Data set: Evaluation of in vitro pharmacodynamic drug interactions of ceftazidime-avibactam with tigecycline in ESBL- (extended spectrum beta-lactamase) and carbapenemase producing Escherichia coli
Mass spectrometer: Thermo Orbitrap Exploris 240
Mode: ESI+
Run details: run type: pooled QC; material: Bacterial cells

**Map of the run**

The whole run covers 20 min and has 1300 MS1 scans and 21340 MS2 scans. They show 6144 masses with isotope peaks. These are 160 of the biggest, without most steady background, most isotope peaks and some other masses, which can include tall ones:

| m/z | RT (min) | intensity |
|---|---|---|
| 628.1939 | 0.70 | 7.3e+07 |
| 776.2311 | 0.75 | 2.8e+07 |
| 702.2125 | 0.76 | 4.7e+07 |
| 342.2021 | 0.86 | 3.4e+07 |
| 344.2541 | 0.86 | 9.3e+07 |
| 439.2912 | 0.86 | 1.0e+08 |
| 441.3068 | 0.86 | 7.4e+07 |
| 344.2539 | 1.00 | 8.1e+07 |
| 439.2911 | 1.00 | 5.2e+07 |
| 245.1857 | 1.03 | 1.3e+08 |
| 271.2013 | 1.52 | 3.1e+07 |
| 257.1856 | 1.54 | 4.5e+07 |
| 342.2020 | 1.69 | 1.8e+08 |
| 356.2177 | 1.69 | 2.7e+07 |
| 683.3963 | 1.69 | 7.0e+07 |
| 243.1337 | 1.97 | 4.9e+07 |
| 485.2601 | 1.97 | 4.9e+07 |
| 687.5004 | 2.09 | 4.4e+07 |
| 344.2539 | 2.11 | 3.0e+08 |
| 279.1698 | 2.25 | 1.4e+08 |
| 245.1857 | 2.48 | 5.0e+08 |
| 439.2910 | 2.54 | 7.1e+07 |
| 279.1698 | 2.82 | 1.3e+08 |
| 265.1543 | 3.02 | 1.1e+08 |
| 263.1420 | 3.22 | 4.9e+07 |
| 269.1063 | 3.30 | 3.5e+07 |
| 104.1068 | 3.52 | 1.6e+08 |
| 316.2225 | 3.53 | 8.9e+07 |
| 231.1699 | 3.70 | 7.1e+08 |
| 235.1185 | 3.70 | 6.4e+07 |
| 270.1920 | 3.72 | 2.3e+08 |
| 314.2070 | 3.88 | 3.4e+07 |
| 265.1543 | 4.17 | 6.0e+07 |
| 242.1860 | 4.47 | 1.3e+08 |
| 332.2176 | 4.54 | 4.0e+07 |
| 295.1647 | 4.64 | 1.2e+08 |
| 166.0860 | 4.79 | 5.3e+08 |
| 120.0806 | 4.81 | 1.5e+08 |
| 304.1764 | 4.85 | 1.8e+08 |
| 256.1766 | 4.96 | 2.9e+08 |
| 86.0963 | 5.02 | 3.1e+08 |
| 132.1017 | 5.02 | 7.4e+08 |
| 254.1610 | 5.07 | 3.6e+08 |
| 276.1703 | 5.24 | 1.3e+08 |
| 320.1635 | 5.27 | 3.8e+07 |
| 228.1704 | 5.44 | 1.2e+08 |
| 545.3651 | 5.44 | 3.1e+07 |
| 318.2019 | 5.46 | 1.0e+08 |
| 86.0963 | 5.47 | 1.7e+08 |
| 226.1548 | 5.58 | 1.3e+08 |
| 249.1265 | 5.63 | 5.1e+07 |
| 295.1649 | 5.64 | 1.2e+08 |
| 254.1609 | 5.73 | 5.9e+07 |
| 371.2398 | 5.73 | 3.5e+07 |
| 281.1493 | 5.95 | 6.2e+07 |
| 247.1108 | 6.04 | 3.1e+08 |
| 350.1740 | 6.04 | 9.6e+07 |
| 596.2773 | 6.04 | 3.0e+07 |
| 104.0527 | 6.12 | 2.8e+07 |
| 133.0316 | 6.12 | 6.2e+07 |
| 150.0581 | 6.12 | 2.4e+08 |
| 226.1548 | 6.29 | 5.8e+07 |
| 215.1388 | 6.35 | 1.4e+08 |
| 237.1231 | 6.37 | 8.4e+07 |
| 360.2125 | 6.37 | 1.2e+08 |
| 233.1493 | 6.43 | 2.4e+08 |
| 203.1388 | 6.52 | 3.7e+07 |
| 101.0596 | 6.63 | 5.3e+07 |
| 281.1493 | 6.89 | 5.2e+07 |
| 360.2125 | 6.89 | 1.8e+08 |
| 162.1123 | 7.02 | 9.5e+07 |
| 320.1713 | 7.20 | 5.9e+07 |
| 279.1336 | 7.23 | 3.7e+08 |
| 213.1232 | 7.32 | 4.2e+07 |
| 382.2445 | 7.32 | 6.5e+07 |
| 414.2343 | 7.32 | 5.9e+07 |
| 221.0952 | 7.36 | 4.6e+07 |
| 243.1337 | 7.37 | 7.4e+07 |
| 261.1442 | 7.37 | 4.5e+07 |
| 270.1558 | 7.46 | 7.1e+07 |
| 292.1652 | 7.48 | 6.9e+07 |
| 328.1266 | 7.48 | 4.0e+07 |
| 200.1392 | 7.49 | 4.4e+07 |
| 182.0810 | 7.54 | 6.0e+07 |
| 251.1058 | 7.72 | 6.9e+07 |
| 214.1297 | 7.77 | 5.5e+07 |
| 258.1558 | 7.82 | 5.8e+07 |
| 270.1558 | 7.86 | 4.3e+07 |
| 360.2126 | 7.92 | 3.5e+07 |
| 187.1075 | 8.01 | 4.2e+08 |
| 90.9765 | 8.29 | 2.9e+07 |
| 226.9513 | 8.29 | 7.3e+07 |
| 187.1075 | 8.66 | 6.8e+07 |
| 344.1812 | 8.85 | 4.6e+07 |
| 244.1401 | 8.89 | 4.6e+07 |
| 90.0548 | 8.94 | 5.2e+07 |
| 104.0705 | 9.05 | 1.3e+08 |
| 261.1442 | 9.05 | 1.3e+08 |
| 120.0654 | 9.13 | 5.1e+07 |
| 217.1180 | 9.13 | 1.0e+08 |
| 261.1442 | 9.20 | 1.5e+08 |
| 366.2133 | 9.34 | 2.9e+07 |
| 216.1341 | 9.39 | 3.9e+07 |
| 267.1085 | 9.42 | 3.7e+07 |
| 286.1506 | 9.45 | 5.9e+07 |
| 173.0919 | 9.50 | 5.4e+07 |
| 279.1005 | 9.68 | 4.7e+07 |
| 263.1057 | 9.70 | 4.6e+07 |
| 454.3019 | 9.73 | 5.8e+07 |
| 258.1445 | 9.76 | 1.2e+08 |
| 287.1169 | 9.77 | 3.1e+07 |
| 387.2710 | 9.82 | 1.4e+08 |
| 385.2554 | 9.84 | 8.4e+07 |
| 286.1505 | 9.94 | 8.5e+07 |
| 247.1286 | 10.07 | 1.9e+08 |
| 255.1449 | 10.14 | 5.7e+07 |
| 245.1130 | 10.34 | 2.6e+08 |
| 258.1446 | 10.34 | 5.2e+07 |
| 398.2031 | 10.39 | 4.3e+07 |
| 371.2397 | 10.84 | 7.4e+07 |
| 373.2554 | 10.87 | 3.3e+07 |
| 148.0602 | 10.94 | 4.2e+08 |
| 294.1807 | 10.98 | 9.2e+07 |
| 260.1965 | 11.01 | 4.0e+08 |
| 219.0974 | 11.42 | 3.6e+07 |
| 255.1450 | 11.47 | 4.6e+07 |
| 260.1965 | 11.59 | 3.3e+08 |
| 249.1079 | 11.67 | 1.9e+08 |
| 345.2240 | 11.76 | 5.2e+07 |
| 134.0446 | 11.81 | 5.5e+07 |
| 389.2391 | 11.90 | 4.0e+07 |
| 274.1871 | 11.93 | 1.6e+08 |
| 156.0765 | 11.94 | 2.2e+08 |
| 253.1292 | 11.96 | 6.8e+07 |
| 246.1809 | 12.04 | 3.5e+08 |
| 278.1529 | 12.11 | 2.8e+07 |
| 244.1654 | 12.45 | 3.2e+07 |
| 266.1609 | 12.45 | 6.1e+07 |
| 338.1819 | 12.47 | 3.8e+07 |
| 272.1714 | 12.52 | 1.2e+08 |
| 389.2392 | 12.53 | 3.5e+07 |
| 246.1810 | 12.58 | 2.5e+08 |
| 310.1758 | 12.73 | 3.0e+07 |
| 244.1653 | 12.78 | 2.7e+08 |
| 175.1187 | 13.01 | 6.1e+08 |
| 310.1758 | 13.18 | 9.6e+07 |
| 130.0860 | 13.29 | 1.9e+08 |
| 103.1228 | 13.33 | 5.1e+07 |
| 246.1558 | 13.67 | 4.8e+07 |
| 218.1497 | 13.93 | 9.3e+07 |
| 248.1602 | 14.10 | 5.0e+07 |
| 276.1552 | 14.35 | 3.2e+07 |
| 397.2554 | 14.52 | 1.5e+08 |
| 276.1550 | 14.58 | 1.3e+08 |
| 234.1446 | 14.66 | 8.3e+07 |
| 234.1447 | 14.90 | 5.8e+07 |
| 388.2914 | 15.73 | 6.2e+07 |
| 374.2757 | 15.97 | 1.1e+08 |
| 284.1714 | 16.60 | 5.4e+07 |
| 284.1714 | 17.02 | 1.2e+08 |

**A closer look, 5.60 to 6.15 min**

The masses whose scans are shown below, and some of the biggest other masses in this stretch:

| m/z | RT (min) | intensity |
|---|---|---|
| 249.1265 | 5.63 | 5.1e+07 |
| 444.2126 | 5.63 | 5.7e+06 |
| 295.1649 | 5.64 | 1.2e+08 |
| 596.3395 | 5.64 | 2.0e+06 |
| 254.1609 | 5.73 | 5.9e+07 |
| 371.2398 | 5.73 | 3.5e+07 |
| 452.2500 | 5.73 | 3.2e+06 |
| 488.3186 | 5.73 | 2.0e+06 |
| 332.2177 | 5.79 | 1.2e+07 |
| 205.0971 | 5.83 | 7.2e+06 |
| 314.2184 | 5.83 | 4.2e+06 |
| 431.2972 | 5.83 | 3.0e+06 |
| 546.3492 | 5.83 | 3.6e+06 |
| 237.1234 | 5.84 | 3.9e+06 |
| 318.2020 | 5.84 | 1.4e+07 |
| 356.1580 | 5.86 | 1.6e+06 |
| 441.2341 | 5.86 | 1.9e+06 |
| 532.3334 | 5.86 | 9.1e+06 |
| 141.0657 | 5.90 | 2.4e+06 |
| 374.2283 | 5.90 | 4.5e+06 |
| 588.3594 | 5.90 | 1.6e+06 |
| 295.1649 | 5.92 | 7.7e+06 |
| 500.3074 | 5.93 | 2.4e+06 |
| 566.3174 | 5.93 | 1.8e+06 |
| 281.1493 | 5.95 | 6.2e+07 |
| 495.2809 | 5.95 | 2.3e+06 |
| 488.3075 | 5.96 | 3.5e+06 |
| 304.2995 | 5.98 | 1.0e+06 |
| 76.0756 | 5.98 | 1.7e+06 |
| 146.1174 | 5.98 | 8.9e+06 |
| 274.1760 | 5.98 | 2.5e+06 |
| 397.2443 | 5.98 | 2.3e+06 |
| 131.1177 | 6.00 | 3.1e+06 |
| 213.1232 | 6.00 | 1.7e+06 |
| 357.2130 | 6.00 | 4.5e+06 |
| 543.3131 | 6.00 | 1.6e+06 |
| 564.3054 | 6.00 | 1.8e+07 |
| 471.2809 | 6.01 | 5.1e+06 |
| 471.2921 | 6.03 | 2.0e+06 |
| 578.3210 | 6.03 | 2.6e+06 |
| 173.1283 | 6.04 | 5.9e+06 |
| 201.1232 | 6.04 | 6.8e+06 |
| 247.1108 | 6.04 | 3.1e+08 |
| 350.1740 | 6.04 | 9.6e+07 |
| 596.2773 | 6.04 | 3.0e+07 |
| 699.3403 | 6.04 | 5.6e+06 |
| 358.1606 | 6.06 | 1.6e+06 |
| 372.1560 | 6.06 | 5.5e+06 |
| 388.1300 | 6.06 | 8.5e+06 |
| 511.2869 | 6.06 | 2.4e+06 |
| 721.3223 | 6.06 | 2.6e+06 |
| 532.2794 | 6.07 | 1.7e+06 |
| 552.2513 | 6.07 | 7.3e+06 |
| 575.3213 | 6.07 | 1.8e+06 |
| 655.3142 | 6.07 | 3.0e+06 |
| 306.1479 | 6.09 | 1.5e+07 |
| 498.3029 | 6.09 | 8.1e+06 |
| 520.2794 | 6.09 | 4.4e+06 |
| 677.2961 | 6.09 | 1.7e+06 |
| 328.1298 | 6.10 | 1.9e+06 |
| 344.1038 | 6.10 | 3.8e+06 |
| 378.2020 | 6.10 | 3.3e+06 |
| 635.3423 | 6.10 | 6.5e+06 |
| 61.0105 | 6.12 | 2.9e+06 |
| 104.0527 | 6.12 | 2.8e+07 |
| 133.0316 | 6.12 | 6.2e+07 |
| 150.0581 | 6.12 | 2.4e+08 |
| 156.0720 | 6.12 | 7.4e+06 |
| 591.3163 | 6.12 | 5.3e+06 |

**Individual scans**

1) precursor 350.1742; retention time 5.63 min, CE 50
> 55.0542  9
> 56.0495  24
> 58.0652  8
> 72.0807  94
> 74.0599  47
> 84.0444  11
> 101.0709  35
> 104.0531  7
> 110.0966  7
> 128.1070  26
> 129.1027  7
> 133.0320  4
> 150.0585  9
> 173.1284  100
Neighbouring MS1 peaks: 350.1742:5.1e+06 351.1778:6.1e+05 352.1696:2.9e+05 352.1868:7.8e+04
[M+H]+ of C14H27N3O5S; a weak lead is Thr-Val-Met, CSCCC(NC(=O)C(NC(=O)C(N)C(C)O)C(C)C)C(=O)O or something close to it. Likely class: Carboxylic acids and derivatives.
Peak formulas, by exact mass: m/z 55.0542 C4H7+; m/z 56.0495 C3H6N+; m/z 58.0652 C3H8N+; m/z 72.0807 C4H10N+; m/z 74.0599 C3H8NO+; m/z 84.0444 C4H6NO+; m/z 101.0709 C4H9N2O+; m/z 104.0531 C4H10NS+; m/z 110.0966 C7H12N+; m/z 128.1070 C7H14NO+; m/z 129.1027 C6H13N2O+; m/z 133.0320 C5H9O2S+; m/z 150.0585 C5H12NO2S+; m/z 173.1284 C8H17N2O2+

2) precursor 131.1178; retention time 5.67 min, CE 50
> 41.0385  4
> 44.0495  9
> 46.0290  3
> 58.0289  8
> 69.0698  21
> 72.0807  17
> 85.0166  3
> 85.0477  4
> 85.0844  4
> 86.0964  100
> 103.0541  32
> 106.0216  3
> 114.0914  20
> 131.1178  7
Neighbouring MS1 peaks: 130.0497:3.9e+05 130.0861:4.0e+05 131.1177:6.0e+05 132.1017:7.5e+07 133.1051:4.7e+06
Neutral losses: NH3 to 114.0914, CH3NO to 86.0964. By mass alone: 114.0914 C6H12NO+, 86.0964 C5H12N+, 72.0807 C4H10N+, 69.0698 C5H9+, 58.0289 C2H4NO+, 44.0495 C2H6N+. Often a marker: 86.0964 (leucine or isoleucine immonium); isomers are possible.

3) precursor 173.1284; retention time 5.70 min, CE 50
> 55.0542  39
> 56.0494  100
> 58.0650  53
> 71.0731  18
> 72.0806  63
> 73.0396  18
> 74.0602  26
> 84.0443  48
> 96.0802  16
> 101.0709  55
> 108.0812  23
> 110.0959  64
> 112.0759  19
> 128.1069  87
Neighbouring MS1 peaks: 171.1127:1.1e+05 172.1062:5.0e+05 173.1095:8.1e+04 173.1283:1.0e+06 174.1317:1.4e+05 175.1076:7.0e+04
Ion C8H17N2O2+, likely [M+H]+ of C8H16N2O2; structure open.
Peak formulas, by exact mass: m/z 55.0542 C4H7+; m/z 56.0494 C3H6N+; m/z 58.0650 C3H8N+; m/z 72.0806 C4H10N+; m/z 73.0396 C2H5N2O+; m/z 74.0602 C3H8NO+ loss of C5H9NO; m/z 84.0443 C4H6NO+ loss of C4H11NO; m/z 96.0802 C6H10N+ loss of C2H7NO2; m/z 101.0709 C4H9N2O+ loss of C4H8O; m/z 108.0812 C7H10N+; m/z 110.0959 C7H12N+ loss of CH5NO2; m/z 112.0759 C6H10NO+ loss of C2H7NO; m/z 128.1069 C7H14NO+ loss of CH3NO

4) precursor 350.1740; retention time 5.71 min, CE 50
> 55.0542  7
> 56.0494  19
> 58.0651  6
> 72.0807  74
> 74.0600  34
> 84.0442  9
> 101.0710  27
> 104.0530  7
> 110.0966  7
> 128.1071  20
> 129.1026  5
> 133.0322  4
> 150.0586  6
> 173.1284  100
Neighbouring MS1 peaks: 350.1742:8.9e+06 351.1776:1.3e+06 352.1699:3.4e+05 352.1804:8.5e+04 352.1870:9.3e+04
[M+H]+ of C14H27N3O5S; a weak lead is Thr-Val-Met, CSCCC(NC(=O)C(NC(=O)C(N)C(C)O)C(C)C)C(=O)O or something close to it. Likely class: Carboxylic acids and derivatives.
Peak formulas, by exact mass: m/z 55.0542 C4H7+; m/z 56.0494 C3H6N+; m/z 58.0651 C3H8N+; m/z 72.0807 C4H10N+; m/z 74.0600 C3H8NO+; m/z 84.0442 C4H6NO+; m/z 101.0710 C4H9N2O+; m/z 104.0530 C4H10NS+; m/z 110.0966 C7H12N+; m/z 128.1071 C7H14NO+; m/z 129.1026 C6H13N2O+; m/z 133.0322 C5H9O2S+; m/z 150.0586 C5H12NO2S+; m/z 173.1284 C8H17N2O2+

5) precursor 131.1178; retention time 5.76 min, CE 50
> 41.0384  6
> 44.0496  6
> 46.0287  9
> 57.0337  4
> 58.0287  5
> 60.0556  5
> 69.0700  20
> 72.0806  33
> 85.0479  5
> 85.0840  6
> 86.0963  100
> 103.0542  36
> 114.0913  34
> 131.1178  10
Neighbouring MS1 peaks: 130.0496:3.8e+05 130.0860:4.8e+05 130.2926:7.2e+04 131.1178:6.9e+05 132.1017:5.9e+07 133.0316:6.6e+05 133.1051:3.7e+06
Neutral losses: NH3 to 114.0913, CH3NO to 86.0963. By mass alone: 114.0913 C6H12NO+, 86.0963 C5H12N+, 72.0806 C4H10N+, 69.0700 C5H9+, 58.0287 C2H4NO+, 44.0496 C2H6N+, 41.0384 C3H5+. Often a marker: 86.0963 (leucine or isoleucine immonium); isomers are possible.

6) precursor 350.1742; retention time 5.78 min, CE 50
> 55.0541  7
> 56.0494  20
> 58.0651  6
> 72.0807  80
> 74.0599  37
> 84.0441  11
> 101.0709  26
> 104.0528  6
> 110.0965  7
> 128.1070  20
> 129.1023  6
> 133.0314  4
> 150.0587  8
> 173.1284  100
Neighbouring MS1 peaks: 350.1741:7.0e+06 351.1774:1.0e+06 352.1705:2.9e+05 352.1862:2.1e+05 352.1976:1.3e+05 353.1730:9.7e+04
[M+H]+ of C14H27N3O5S; a weak lead is Thr-Val-Met, CSCCC(NC(=O)C(NC(=O)C(N)C(C)O)C(C)C)C(=O)O or something close to it.
Peak formulas, by exact mass: m/z 55.0541 C4H7+; m/z 56.0494 C3H6N+; m/z 58.0651 C3H8N+; m/z 72.0807 C4H10N+; m/z 74.0599 C3H8NO+; m/z 84.0441 C4H6NO+; m/z 101.0709 C4H9N2O+; m/z 104.0528 C4H10NS+; m/z 110.0965 C7H12N+; m/z 128.1070 C7H14NO+; m/z 129.1023 C6H13N2O+; m/z 133.0314 C5H9O2S+; m/z 150.0587 C5H12NO2S+; m/z 173.1284 C8H17N2O2+

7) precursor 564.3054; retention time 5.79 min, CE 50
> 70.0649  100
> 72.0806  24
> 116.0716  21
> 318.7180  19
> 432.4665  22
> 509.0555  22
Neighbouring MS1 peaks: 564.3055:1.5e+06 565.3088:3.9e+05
By mass alone: 72.0806 C4H10N+, 70.0649 C4H8N+. Often a marker: 70.0649 (proline immonium); isomers are possible.

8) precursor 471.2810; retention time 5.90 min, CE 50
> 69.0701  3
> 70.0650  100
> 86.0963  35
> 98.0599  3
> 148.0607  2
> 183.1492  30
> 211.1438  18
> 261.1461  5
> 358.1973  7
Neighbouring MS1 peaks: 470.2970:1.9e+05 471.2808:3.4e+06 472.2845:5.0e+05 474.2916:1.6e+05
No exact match. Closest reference: diprotin A, CCC(C)C(N)C(=O)N1CCCC1C(=O)NC(C(=O)O)C(C)CC ([M+H]+ 342.2387), shifted by +129.0426 (+C5H7NO3). (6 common, 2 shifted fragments) So [M+H]+ of C22H38N4O7. The scaffold is a hypothesis.
Peak formulas, by exact mass: m/z 69.0701 C5H9+; m/z 70.0650 C4H8N+; m/z 86.0963 C5H12N+; m/z 98.0599 C5H8NO+; m/z 183.1492 C10H19N2O+; m/z 211.1438 C11H19N2O2+; m/z 358.1973 C16H28N3O6+

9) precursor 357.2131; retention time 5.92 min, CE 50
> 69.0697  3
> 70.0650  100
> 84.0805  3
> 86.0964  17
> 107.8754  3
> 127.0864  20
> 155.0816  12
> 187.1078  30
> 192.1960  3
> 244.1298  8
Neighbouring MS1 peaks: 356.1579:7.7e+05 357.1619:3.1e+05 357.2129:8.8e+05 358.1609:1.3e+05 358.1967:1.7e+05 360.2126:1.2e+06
Ion C16H29N4O5+, likely [M+H]+ of C16H28N4O5; structure open. Likely class: Polypeptides.
Peak formulas, by exact mass: m/z 70.0650 C4H8N+; m/z 86.0964 C5H12N+; m/z 127.0864 C6H11N2O+; m/z 155.0816 C7H11N2O2+; m/z 187.1078 C8H15N2O3+; m/z 244.1298 C10H18N3O4+
Chance of each structure for C16H28N4O5 [M+H]+: CCC(C)C(N)C(=O)NCC(=O)N1CCCC1C(=O)NC(C)C(=O)O (in silico): 20%; not listed: 80%

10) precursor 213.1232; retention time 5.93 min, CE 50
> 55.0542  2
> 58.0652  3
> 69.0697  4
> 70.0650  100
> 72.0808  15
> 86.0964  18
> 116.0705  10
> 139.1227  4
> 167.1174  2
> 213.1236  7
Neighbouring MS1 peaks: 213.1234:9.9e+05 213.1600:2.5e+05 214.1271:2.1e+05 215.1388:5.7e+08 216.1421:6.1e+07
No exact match. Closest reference: Pro-ile, CCC(C)C(NC(=O)C1CCCN1)C(=O)O ([M+H]+ 229.1547), shifted by -16.0313 (-CH4). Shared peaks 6, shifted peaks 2. Likely C10H16N2O3, observed as [M+H]+.
Peak formulas, by exact mass: m/z 55.0542 C4H7+; m/z 69.0697 C5H9+; m/z 70.0650 C4H8N+; m/z 72.0808 C4H10N+; m/z 86.0964 C5H12N+; m/z 116.0705 C5H10NO2+ loss of C5H7NO; m/z 167.1174 C9H15N2O+ loss of CH2O2; m/z 213.1236 C10H17N2O3+ (precursor)

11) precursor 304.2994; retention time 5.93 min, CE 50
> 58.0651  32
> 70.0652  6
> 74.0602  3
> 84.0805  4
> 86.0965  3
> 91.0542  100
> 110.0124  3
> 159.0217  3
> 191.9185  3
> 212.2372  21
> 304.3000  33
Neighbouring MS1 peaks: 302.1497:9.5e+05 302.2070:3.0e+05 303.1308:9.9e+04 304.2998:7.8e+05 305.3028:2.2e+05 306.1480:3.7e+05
Ion formula C21H38N+; adduct and structure open. Likely class: Benzene and substituted derivatives.
Peak formulas, by exact mass: m/z 58.0651 C3H8N+; m/z 70.0652 C4H8N+; m/z 91.0542 C7H7+; m/z 212.2372 C14H30N+ loss of C7H8; m/z 304.3000 C21H38N+ (precursor)

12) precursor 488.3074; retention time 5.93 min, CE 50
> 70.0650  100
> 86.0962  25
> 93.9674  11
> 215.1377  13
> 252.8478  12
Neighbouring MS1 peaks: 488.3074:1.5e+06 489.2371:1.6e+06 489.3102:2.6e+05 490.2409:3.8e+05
Comes out with scan 8, and the two masses fit one molecule, C22H38N4O7, as [M+H]+ there and [M+NH4]+ here. So this ion is probably C22H42N5O7+.
Peak formulas, by exact mass: m/z 70.0650 C4H8N+; m/z 86.0962 C5H12N+

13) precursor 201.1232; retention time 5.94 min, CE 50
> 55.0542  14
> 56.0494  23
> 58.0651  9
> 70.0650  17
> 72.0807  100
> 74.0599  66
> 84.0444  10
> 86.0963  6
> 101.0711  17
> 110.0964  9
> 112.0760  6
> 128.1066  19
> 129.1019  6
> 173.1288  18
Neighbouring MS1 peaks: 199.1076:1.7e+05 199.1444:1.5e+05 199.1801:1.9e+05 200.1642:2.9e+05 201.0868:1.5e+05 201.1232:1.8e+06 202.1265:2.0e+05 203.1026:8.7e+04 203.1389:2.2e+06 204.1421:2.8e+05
Ion formula C9H17N2O3+; adduct and structure open.
Peak formulas, by exact mass: m/z 55.0542 C4H7+; m/z 56.0494 C3H6N+; m/z 58.0651 C3H8N+; m/z 70.0650 C4H8N+; m/z 72.0807 C4H10N+; m/z 74.0599 C3H8NO+; m/z 84.0444 C4H6NO+; m/z 86.0963 C5H12N+; m/z 101.0711 C4H9N2O+; m/z 110.0964 C7H12N+ loss of C2H5NO3; m/z 112.0760 C6H10NO+ loss of C3H7NO2; m/z 128.1066 C7H14NO+ loss of C2H3NO2; m/z 129.1019 C6H13N2O+ loss of C3H4O2; m/z 173.1288 C8H17N2O2+ loss of CO

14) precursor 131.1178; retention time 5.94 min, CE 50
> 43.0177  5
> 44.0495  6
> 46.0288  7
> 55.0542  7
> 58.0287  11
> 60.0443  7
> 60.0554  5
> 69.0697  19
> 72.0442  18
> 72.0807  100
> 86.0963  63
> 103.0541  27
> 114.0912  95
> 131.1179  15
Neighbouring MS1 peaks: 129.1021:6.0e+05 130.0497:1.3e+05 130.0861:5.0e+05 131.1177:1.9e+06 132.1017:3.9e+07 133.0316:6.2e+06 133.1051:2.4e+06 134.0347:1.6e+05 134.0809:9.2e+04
Ion C6H15N2O+, likely [M+H]+ of C6H14N2O; structure open. Likely class: Carboxylic acids and derivatives.
Peak formulas, by exact mass: m/z 43.0177 C2H3O+ loss of C4H12N2; m/z 44.0495 C2H6N+ loss of C4H9NO; m/z 46.0288 CH4NO+ loss of C5H11N; m/z 55.0542 C4H7+ loss of C2H8N2O; m/z 58.0287 C2H4NO+ loss of C4H11N; m/z 60.0443 C2H6NO+ loss of C4H9N; m/z 69.0697 C5H9+ loss of CH6N2O; m/z 72.0442 C3H6NO+ loss of C3H9N; m/z 72.0807 C4H10N+ loss of C2H5NO; m/z 86.0963 C5H12N+ loss of CH3NO; m/z 114.0912 C6H12NO+ loss of NH3; m/z 131.1179 C6H15N2O+ (precursor)
Chance of each structure for C6H14N2O [M+H]+: N-acetylputrescine, CC(=O)NCCCCN: 12%; N-(5-aminopentyl)formamide, NCCCCCNC=O: 4%; not listed: 84%

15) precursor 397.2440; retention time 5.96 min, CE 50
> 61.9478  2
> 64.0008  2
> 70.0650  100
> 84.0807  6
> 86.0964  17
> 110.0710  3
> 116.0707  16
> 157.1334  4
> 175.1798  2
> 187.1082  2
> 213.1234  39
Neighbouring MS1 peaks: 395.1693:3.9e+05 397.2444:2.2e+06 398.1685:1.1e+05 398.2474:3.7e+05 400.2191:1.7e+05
Ion C19H33N4O5+, likely [M+H]+ of C19H32N4O5; structure open. Likely class: Polypeptides.
Peak formulas, by exact mass: m/z 70.0650 C4H8N+; m/z 84.0807 C5H10N+; m/z 86.0964 C5H12N+; m/z 116.0707 C5H10NO2+; m/z 213.1234 C10H17N2O3+
Chance of each structure for C19H32N4O5 [M+H]+: CC(C)CC(N)C(=O)NC(C)C(=O)N1CCCC1C(=O)N1CCCC1C(=O)O (in silico): 5%; CC(C)CC(NC(=O)C(C)N)C(=O)N1CCCC1C(=O)N1CCCC1C(=O)O (in silico): 4%; CCC(C)C(NC(=O)C(C)N)C(=O)N1CCCC1C(=O)N1CCCC1C(=O)O (in silico): 4%; CCC(C)C(N)C(=O)NC(C)C(=O)N1CCCC1C(=O)N1CCCC1C(=O)O (in silico): 3%; not listed: 84%

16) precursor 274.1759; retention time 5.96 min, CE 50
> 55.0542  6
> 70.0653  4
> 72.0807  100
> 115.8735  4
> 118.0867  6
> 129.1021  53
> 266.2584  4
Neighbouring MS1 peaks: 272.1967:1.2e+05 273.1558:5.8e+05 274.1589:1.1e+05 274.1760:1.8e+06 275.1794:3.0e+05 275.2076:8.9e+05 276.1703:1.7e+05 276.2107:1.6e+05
Ion C12H24N3O4+, likely [M+H]+ of C12H23N3O4; structure open.
Peak formulas, by exact mass: m/z 55.0542 C4H7+; m/z 70.0653 C4H8N+; m/z 72.0807 C4H10N+; m/z 118.0867 C5H12NO2+; m/z 129.1021 C6H13N2O+
Chance of each structure for C12H23N3O4 [M+H]+: Gly-Val-Val, CC(C)C(NC(=O)C(NC(=O)CN)C(C)C)C(=O)O: 45%; Val-Gly-Val, CC(C)C(N)C(=O)NCC(=O)NC(C(=O)O)C(C)C: 5%; not listed: 50%

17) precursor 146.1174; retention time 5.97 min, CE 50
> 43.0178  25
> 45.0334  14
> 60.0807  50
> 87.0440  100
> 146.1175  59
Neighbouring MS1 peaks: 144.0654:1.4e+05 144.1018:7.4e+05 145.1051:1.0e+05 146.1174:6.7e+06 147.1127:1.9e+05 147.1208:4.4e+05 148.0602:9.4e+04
Ion formula C7H16NO2+; adduct and structure open.
Peak formulas, by exact mass: m/z 43.0178 C2H3O+; m/z 45.0334 C2H5O+; m/z 60.0807 C3H10N+ loss of C4H6O2; m/z 87.0440 C4H7O2+ loss of C3H9N; m/z 146.1175 C7H16NO2+ (precursor)

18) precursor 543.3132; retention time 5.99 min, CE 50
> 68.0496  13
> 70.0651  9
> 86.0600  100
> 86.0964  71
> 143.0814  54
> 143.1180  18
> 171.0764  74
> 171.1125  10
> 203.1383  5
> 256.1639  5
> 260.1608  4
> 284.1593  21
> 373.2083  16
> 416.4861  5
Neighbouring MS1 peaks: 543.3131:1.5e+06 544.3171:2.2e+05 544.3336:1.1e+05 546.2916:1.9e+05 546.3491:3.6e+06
Ion C24H43N6O8+, likely [M+H]+ of C24H42N6O8; structure open.
Peak formulas, by exact mass: m/z 68.0496 C4H6N+; m/z 70.0651 C4H8N+; m/z 86.0600 C4H8NO+; m/z 86.0964 C5H12N+; m/z 143.0814 C6H11N2O2+; m/z 143.1180 C7H15N2O+; m/z 171.0764 C7H11N2O3+; m/z 171.1125 C8H15N2O2+; m/z 203.1383 C9H19N2O3+; m/z 260.1608 C11H22N3O4+; m/z 284.1593 C13H22N3O4+; m/z 373.2083 C16H29N4O6+

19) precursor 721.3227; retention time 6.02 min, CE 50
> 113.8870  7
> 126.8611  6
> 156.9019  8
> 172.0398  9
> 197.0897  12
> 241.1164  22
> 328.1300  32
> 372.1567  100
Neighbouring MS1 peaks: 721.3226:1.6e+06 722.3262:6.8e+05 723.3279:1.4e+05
This mass peaks at the same time as that of scan 1, and the two masses fit one molecule, C14H27N3O5S, as [M+H]+ there and [2M+Na]+ here. That would make the ion C28H54N6NaO10S2+.

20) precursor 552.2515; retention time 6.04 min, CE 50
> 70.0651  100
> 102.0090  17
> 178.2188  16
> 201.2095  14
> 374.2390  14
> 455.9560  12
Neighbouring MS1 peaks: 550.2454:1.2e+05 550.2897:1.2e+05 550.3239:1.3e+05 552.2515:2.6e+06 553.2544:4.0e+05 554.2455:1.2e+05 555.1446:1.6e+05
By mass alone: 70.0651 C4H8N+. Often a marker: 70.0651 (proline immonium); isomers are possible. Ranked ion formulas (unconfirmed): C30H38N3O5S+, score 0.10.

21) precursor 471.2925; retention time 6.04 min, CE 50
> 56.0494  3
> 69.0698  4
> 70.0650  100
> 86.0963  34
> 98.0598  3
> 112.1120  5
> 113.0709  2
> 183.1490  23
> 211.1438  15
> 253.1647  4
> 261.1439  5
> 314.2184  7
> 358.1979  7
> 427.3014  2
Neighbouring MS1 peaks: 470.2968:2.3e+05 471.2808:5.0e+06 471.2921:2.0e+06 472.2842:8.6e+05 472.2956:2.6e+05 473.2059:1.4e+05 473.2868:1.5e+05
Ion formula probably C21H39N6O6+. The spectrum may be mixed.
Peak formulas, by exact mass: m/z 70.0650 C4H8N+; m/z 86.0963 C5H12N+; m/z 112.1120 C7H14N+; m/z 183.1490 C10H19N2O+; m/z 211.1438 C11H19N2O2+; m/z 261.1439 C11H21N2O5+; m/z 314.2184 C14H28N5O3+; m/z 358.1979 C16H28N3O6+

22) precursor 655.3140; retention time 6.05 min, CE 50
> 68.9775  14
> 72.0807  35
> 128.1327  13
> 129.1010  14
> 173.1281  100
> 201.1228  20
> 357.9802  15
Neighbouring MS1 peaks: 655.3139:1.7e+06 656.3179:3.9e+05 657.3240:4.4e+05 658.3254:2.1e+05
By mass alone: 173.1281 C8H17N2O2+, 72.0807 C4H10N+. Ranked ion formulas (unconfirmed): C25H47N6O14+, score 0.36.

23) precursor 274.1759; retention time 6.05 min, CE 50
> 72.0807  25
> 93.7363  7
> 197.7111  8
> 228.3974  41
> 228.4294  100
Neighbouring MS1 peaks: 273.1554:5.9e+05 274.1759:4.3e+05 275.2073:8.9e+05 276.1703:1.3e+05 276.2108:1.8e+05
Ion formula probably C12H24N3O4+. This scan alone may not settle the call. Much of the strong signal is not assigned to this ion.

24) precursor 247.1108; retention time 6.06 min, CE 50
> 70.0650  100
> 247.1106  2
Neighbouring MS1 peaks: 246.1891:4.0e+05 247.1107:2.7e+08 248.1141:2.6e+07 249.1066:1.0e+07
[M+H]+ of C10H18N2O3S; a weak lead is Methionylproline, CSCCC(N)C(=O)N1CCCC1C(=O)O or something close to it. Likely class: Carboxylic acids and derivatives. This scan alone may not settle the call.
Peak formulas, by exact mass: m/z 70.0650 C4H8N+; m/z 247.1106 C10H19N2O3S+ (precursor)

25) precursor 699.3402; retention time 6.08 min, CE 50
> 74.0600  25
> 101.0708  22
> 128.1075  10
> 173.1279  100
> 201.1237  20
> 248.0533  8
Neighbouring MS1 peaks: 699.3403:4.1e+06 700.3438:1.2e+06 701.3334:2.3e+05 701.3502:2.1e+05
This mass peaks at the same time as that of scan 1, and the two masses fit one molecule, C14H27N3O5S, as [M+H]+ there and [2M+H]+ here. That would make the ion C28H55N6O10S2+.
Peak formulas, by exact mass: m/z 74.0600 C3H8NO+; m/z 101.0708 C4H9N2O+; m/z 128.1075 C7H14NO+; m/z 173.1279 C8H17N2O2+; m/z 201.1237 C9H17N2O3+

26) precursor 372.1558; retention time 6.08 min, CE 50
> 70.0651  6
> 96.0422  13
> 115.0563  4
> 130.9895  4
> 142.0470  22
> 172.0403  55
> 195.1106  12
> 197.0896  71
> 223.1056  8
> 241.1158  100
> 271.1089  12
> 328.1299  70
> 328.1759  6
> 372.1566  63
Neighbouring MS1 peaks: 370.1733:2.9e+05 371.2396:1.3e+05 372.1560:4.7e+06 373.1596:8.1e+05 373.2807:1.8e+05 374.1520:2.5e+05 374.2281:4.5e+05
This mass peaks at the same time as that of scan 1, and the two masses fit one molecule, C14H27N3O5S, as [M+H]+ there and [M+Na]+ here. [M+Na]+ of C14H27N3O5S; a weak lead is Thr-Val-Met, CSCCC(NC(=O)C(NC(=O)C(N)C(C)O)C(C)C)C(=O)O or something close to it.
Peak formulas, by exact mass: m/z 70.0651 C4H8N+; m/z 96.0422 C3H7NNaO+; m/z 142.0470 C4H9NNaO3+; m/z 172.0403 C5H11NNaO2S+; m/z 195.1106 C8H16N2NaO2+; m/z 197.0896 C7H14N2NaO3+; m/z 223.1056 C9H16N2NaO3+; m/z 241.1158 C9H18N2NaO4+; m/z 271.1089 C10H20N2NaO3S+; m/z 328.1299 C12H23N3NaO4S+ loss of C2H4O; m/z 372.1566 C14H27N3NaO5S+ (precursor)

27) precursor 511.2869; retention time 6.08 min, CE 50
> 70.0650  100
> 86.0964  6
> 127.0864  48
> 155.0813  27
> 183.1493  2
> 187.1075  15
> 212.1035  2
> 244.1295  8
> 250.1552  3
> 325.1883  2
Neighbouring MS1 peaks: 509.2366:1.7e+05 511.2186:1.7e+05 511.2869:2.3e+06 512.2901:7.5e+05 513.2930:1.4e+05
Ion formula probably C23H39N6O7+.
Peak formulas, by exact mass: m/z 70.0650 C4H8N+; m/z 86.0964 C5H12N+; m/z 127.0864 C6H11N2O+; m/z 155.0813 C7H11N2O2+; m/z 187.1075 C8H15N2O3+; m/z 244.1295 C10H18N3O4+
Chance of each structure for C23H38N6O7 [M+H]+: CC(C)CC(NC(=O)C1CCCN1C(=O)CN)C(=O)NCC(=O)N1CCCC1C(=O)NC(C)C(=O)O (in silico): 10%; not listed: 90%

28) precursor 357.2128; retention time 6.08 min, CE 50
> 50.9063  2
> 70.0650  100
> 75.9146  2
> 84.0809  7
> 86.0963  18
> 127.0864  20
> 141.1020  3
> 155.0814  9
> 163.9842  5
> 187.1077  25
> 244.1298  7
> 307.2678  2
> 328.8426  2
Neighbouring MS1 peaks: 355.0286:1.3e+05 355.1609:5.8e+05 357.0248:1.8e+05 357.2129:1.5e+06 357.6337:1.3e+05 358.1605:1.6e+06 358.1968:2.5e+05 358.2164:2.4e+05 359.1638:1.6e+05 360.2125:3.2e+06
Ion C16H29N4O5+, likely [M+H]+ of C16H28N4O5; structure open. Likely class: Polypeptides.
Peak formulas, by exact mass: m/z 70.0650 C4H8N+; m/z 84.0809 C5H10N+; m/z 86.0963 C5H12N+; m/z 127.0864 C6H11N2O+; m/z 155.0814 C7H11N2O2+; m/z 187.1077 C8H15N2O3+; m/z 244.1298 C10H18N3O4+
Chance of each structure for C16H28N4O5 [M+H]+: CCC(C)C(N)C(=O)NCC(=O)N1CCCC1C(=O)NC(C)C(=O)O (in silico): 20%; not listed: 80%

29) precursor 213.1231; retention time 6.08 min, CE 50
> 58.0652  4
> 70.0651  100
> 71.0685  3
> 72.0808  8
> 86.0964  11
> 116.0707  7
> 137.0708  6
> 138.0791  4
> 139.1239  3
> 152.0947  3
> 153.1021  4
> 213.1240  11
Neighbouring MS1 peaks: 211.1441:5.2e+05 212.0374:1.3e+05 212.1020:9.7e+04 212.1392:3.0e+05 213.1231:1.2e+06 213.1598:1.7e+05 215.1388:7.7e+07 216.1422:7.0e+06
Ion formula C10H17N2O3+; adduct and structure open. Likely class: Carboxylic acids and derivatives.
Peak formulas, by exact mass: m/z 58.0652 C3H8N+; m/z 70.0651 C4H8N+; m/z 72.0808 C4H10N+; m/z 86.0964 C5H12N+; m/z 116.0707 C5H10NO2+ loss of C5H7NO; m/z 137.0708 C7H9N2O+ loss of C3H8O2; m/z 213.1240 C10H17N2O3+ (precursor)

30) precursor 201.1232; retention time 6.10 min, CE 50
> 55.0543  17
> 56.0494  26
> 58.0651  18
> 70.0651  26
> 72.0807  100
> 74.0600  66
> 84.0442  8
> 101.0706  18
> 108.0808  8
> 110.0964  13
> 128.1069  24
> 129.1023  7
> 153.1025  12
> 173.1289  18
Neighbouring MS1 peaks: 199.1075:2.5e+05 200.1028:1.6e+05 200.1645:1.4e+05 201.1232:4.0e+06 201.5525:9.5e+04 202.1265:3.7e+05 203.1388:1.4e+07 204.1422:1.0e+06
Ion formula C9H17N2O3+; adduct and structure open.
Peak formulas, by exact mass: m/z 55.0543 C4H7+; m/z 56.0494 C3H6N+; m/z 58.0651 C3H8N+; m/z 70.0651 C4H8N+; m/z 72.0807 C4H10N+; m/z 74.0600 C3H8NO+; m/z 84.0442 C4H6NO+; m/z 101.0706 C4H9N2O+; m/z 108.0808 C7H10N+ loss of C2H7NO3; m/z 110.0964 C7H12N+ loss of C2H5NO3; m/z 128.1069 C7H14NO+ loss of C2H3NO2; m/z 129.1023 C6H13N2O+ loss of C3H4O2; m/z 153.1025 C8H13N2O+ loss of CH4O2; m/z 173.1289 C8H17N2O2+ loss of CO

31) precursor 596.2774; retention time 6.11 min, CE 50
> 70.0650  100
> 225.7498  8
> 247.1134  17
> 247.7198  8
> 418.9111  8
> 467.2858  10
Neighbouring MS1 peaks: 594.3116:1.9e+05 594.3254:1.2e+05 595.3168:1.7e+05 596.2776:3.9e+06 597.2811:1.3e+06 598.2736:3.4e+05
Ion C30H36F2N7O4+; neutral C30H35F2N7O4, RDBE 16; structure open.
Peak formulas, by exact mass: m/z 70.0650 C4H8N+

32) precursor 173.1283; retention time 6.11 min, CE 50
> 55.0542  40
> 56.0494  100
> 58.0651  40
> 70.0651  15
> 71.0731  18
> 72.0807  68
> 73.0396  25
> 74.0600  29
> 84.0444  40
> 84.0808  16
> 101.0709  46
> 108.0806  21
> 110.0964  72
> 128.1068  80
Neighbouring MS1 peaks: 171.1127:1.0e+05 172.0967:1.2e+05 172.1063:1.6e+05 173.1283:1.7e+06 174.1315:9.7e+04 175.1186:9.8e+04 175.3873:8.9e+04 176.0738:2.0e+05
Ion formula C8H17N2O2+; adduct and structure open.
Peak formulas, by exact mass: m/z 55.0542 C4H7+; m/z 56.0494 C3H6N+; m/z 58.0651 C3H8N+; m/z 70.0651 C4H8N+; m/z 72.0807 C4H10N+; m/z 73.0396 C2H5N2O+; m/z 74.0600 C3H8NO+ loss of C5H9NO; m/z 84.0444 C4H6NO+ loss of C4H11NO; m/z 84.0808 C5H10N+ loss of C3H7NO2; m/z 101.0709 C4H9N2O+ loss of C4H8O; m/z 108.0806 C7H10N+; m/z 110.0964 C7H12N+ loss of CH5NO2; m/z 128.1068 C7H14NO+ loss of CH3NO

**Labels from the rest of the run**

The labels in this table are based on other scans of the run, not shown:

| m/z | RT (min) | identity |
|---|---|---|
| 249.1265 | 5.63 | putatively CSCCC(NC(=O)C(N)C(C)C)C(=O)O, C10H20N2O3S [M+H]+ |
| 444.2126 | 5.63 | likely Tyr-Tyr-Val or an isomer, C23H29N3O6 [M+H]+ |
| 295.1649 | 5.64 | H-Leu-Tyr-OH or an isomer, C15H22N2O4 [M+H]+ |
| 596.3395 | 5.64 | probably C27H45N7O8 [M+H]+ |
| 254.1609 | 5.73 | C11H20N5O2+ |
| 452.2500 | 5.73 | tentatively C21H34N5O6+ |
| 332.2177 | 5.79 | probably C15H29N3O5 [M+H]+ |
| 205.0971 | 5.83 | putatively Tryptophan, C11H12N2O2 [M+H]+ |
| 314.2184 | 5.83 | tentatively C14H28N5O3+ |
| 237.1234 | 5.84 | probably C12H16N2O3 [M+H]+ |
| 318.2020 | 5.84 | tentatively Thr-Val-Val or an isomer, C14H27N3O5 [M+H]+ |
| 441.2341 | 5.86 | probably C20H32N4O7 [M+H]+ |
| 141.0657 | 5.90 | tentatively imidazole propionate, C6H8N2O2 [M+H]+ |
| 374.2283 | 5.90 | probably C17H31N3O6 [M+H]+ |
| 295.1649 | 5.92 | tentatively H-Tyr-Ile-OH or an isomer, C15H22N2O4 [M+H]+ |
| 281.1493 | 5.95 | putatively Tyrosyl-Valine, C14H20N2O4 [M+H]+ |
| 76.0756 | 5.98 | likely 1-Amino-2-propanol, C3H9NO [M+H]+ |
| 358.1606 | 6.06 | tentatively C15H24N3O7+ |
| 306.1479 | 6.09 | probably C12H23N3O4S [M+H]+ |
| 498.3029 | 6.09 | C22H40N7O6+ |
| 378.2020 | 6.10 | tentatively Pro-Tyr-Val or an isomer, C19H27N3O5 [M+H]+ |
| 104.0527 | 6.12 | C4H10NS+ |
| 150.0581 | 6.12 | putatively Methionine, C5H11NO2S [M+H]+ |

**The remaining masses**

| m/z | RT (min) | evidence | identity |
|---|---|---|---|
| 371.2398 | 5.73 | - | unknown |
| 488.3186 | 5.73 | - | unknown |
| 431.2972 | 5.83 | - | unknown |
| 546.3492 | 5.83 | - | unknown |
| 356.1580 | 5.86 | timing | probably [M+K]+ of the molecule that gives 318.2020 (tentatively Thr-Val-Val or an isomer) |
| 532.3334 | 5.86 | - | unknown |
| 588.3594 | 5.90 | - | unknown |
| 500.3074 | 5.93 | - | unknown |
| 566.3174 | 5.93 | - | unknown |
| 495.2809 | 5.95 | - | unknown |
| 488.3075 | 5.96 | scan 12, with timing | probably [M+NH4]+ of the molecule that gives 471.2809 (C22H38N4O7) |
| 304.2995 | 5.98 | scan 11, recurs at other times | C21H38N+ (perhaps background, or a peak's tail) |
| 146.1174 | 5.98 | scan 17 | C7H16NO2+ |
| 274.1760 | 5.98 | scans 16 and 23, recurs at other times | probably C12H23N3O4 [M+H]+ (perhaps background, or a peak's tail) |
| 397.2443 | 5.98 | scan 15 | probably C19H32N4O5 [M+H]+ |
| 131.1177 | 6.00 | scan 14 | probably C6H14N2O [M+H]+ |
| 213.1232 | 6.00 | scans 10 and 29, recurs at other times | probably C10H16N2O3 [M+H]+ (perhaps background, or a peak's tail) |
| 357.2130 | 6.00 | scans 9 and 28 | probably C16H28N4O5 [M+H]+ |
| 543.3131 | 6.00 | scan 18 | probably C24H42N6O8 [M+H]+ |
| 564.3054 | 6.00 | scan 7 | unknown |
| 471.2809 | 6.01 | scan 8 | probably C22H38N4O7 [M+H]+ |
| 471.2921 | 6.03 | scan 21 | tentatively C21H39N6O6+ (the spectrum may be mixed) |
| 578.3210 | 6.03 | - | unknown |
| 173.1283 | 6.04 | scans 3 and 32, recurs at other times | probably C8H16N2O2 [M+H]+ (perhaps background, or a peak's tail) |
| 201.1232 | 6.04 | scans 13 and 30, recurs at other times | C9H17N2O3+ (perhaps background, or a peak's tail) |
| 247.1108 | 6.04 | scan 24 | tentatively Methionylproline or an isomer, C10H18N2O3S [M+H]+ |
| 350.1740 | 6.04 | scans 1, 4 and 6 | tentatively Thr-Val-Met or an isomer, C14H27N3O5S [M+H]+ |
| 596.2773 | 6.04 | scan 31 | C30H36F2N7O4+ |
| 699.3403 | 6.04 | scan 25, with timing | probably [2M+H]+ of the molecule that gives 350.1740 (tentatively Thr-Val-Met or an isomer) |
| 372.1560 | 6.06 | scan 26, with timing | probably [M+Na]+ of the molecule that gives 350.1740 (tentatively Thr-Val-Met or an isomer) |
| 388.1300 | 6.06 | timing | probably [M+K]+ of the molecule that gives 350.1740 (tentatively Thr-Val-Met or an isomer) |
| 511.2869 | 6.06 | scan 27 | tentatively C23H39N6O7+ |
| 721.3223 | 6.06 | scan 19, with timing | probably [2M+Na]+ of the molecule that gives 350.1740 (tentatively Thr-Val-Met or an isomer) |
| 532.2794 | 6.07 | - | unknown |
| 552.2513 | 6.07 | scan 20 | unknown |
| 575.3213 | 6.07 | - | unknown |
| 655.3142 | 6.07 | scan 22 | unknown |
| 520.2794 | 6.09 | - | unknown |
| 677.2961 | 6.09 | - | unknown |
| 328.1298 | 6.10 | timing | probably [M+Na]+ of the molecule that gives 306.1479 (C12H23N3O4S) |
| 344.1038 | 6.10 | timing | probably [M+K]+ of the molecule that gives 306.1479 (C12H23N3O4S) |
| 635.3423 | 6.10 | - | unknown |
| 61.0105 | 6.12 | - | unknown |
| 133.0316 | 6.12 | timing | probably [M+H-NH3]+ of the molecule that gives 150.0581 (putatively Methionine) |
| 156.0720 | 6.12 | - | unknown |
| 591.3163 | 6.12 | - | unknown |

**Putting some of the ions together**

- At 5.84 min, 2 masses probably come from one molecule, tentatively Thr-Val-Val or an isomer (C14H27N3O5): 318.2020 [M+H]+ and 356.1580 [M+K]+.
- At 6.01 min, 2 masses probably come from one molecule, C22H38N4O7: 471.2809 [M+H]+ and 488.3075 [M+NH4]+.
- At 6.04 min, 5 masses probably come from one molecule, tentatively Thr-Val-Met or an isomer (C14H27N3O5S): 350.1740 [M+H]+, 372.1560 [M+Na]+, 388.1300 [M+K]+, 699.3403 [2M+H]+ and 721.3223 [2M+Na]+.
- At 6.09 min, 3 masses probably come from one molecule, C12H23N3O4S: 306.1479 [M+H]+, 328.1298 [M+Na]+ and 344.1038 [M+K]+.
- At 6.12 min, 2 masses probably come from one molecule, putatively Methionine (C5H11NO2S): 150.0581 [M+H]+ and 133.0316 [M+H-NH3]+.